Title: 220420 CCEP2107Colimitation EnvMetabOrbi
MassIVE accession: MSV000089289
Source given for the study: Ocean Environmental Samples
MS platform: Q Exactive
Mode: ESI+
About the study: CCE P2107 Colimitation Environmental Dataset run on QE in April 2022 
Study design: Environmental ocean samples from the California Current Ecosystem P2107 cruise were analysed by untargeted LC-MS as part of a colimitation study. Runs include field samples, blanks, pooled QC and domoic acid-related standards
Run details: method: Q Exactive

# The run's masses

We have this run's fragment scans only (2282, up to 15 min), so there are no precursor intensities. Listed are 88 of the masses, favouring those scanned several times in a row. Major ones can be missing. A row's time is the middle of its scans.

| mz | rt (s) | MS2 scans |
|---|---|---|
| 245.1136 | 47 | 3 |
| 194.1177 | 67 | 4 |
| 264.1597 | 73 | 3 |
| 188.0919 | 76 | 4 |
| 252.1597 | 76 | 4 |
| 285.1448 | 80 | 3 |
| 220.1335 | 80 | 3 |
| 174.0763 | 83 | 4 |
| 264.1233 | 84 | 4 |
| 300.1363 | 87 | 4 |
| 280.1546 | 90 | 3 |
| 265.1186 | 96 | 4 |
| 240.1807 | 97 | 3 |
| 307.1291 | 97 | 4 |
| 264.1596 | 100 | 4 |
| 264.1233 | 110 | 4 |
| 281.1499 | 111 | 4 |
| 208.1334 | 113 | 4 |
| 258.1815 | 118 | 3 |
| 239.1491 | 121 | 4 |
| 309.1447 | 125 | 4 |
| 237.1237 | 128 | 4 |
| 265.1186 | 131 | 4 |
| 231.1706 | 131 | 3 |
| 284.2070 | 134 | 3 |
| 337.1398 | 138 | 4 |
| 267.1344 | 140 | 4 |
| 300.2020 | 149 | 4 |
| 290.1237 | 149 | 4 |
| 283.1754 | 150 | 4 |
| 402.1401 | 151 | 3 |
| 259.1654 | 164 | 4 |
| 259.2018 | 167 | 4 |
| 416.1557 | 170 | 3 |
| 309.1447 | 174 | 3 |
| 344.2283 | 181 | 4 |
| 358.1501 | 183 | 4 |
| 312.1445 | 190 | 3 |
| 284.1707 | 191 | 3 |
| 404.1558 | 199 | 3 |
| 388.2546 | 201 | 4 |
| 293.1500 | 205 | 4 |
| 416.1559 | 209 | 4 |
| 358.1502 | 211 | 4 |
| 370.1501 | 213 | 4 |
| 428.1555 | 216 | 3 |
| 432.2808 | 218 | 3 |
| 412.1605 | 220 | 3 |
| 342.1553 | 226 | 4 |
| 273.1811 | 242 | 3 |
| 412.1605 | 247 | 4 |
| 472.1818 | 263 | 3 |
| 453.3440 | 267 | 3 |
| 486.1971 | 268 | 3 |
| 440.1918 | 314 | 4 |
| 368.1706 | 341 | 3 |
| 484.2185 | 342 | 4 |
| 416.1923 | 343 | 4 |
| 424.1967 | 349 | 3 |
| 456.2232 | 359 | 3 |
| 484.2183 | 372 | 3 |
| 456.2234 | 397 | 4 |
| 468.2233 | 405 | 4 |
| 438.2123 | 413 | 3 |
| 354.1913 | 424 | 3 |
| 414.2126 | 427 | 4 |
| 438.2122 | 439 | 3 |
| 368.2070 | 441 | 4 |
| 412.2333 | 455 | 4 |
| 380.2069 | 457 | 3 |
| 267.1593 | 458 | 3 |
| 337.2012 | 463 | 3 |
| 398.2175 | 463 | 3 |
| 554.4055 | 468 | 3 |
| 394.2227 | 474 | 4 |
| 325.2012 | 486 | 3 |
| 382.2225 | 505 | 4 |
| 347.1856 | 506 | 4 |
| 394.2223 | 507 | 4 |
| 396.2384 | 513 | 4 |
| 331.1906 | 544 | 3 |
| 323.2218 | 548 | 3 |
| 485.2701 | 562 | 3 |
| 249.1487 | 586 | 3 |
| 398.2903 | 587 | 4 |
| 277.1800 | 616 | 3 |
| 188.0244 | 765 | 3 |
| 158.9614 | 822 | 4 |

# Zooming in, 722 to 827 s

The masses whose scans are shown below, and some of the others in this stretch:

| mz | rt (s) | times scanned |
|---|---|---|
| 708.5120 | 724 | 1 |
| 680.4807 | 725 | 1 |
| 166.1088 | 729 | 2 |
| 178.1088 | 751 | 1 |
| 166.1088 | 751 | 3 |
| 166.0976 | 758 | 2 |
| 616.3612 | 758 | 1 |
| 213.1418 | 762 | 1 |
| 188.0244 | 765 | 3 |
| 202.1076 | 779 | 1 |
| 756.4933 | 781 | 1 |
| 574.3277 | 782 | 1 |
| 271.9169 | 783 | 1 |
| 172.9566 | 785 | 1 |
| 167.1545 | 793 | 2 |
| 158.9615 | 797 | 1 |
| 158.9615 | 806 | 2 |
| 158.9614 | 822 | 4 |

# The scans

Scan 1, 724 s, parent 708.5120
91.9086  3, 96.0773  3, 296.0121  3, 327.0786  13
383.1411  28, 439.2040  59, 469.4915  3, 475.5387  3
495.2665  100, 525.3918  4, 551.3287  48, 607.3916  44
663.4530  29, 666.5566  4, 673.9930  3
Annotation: Formula candidates: C44H71NO4P+, score 0.26. Losses from the precursor: C2H7N to 663.4530.

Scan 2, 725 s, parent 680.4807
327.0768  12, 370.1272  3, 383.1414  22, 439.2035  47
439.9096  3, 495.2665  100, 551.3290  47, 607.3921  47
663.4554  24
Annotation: [M+NH4]+ of C42H63O4P, probably Tris(2,4-di-tert-butylphenyl)phosphate, CC(C)(C)c1ccc(OP(=O)(Oc2ccc(C(C)(C)C)cc2C(C)(C)C)Oc2ccc(C(C)(C)C)cc2C(C)(C)C)c(C(C)(C)C)c1. (p = 0.84). Likely class: Organic phosphoric acids and derivatives.
Assigned peaks:
  663.4554 C42H64O4P+ loss of NH3
  607.3921 C38H56O4P+ loss of C4H11N
  551.3290 C34H48O4P+
  495.2665 C30H40O4P+
  439.2035 C26H32O4P+
  383.1414 C22H24O4P+
Possible structures for C42H63O4P [M+NH4]+ (probability):
  Tris(2,4-di-tert-butylphenyl)phosphate, CC(C)(C)c1ccc(OP(=O)(Oc2ccc(C(C)(C)C)cc2C(C)(C)C)Oc2ccc(C(C)(C)C)cc2C(C)(C)C)c(C(C)(C)C)c1 (0.84)
  not listed (0.16)

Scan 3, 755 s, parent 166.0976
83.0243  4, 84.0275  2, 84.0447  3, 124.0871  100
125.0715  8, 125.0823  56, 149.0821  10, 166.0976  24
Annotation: Ion C8H12N3O+, likely [M+H]+ of C8H11N3O; structure open. (p = 0.88).
Assigned peaks:
  166.0976 C8H12N3O+ precursor
  125.0715 C6H9N2O+ loss of C2H3N
  124.0871 C6H10N3+ loss of C2H2O
Possible structures for C8H11N3O [M+H]+ (probability):
  N-(2,5-dimethylpyrimidin-4-yl)acetamide, CC(=O)Nc1nc(C)ncc1C (in silico) (0.09)
  CC(=O)Nc1cnc(C)nc1C (in silico) (0.04)
  CC(=O)Nc1nc(C)cnc1C (in silico) (0.04)
  not listed (0.83)

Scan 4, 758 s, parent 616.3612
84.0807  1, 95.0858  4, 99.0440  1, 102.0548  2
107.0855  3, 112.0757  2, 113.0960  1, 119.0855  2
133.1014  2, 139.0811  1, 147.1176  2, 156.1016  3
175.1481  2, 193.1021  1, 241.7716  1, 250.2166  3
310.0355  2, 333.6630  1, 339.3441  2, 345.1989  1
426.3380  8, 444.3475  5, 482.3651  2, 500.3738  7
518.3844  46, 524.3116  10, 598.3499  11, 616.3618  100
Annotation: Losses from the precursor: H2O to 598.3499, H3PO4 to 518.3844. Low-mass fragments fit 156.1016 C8H14NO2+, 112.0757 C6H10NO+, 107.0855 C8H11+, 95.0858 C7H11+.

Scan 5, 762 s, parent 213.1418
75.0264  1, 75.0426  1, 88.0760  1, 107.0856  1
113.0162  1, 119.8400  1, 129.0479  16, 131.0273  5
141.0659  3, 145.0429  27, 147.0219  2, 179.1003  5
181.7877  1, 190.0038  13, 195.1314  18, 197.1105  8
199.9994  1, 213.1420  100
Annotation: Losses from the precursor: H2O to 195.1314.

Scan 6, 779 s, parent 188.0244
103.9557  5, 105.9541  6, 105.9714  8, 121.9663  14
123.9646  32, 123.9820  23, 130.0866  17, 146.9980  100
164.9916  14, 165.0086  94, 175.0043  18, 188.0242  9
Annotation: Probably not a sample metabolite as such: iron adduct ion, FeC5H12N2O2+. (p = 0.81)

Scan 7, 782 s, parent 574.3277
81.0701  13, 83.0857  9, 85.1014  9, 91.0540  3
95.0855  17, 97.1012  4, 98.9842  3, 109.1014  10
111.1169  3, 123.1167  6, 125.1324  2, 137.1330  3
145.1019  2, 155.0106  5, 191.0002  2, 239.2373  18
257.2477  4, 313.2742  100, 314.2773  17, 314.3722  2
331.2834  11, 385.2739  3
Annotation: A weak lead: SQMG 16:0, C25H48O11S, [M+NH4]+. (p = 0.58).
Assigned peaks:
  313.2742 C19H37O3+
  257.2477 C16H33O2+
  239.2373 C16H31O+
  123.1167 C9H15+
  109.1014 C8H13+
  97.1012 C7H13+
  95.0855 C7H11+
  85.1014 C6H13+
  83.0857 C6H11+
  81.0701 C6H9+

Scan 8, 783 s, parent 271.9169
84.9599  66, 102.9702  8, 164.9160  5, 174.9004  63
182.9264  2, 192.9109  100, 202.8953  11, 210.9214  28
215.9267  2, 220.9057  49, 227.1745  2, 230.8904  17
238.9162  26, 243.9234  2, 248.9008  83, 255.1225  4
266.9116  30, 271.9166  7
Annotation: Likely inorganic or metal-containing ion. (p = 0.80)

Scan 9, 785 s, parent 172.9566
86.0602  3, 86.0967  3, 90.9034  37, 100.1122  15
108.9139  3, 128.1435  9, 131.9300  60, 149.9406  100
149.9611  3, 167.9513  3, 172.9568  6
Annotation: Likely inorganic or metal-containing ion. (p = 0.80)

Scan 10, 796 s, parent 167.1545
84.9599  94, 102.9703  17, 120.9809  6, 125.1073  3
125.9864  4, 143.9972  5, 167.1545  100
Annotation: Best ion formula, uncertain: C10H19N2+. This spectrum alone may not be enough to confirm it. Some main peaks are unassigned, so the spectrum may be mixed.

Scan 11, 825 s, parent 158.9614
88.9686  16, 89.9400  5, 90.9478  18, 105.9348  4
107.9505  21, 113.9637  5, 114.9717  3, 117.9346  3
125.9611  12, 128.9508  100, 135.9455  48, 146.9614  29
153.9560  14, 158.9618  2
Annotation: Likely salt cluster ion. (p = 0.80)

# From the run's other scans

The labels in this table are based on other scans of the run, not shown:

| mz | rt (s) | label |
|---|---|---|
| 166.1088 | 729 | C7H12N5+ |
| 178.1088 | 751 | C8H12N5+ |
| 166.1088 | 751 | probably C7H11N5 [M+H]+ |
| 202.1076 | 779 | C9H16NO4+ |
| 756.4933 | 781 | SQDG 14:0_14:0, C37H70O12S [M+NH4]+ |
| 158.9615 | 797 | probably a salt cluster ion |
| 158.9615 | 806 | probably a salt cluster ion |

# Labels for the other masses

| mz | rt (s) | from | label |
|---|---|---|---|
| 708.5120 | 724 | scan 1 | no label |
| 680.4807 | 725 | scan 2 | likely Tris(2,4-di-tert-butylphenyl)phosphate, C42H63O4P [M+NH4]+, usually a lab contaminant |
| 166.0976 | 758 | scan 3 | probably C8H11N3O [M+H]+ |
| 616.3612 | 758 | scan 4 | no label |
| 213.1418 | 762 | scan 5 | no label |
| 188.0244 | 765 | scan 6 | probably an iron adduct ion |
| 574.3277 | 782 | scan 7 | tentatively SQMG 16:0, C25H48O11S [M+NH4]+ |
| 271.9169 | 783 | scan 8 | probably an inorganic or metal-containing ion |
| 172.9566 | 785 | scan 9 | probably an inorganic or metal-containing ion |
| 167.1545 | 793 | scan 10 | tentatively C10H19N2+ (the spectrum may be mixed) |
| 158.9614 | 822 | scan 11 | probably a salt cluster ion |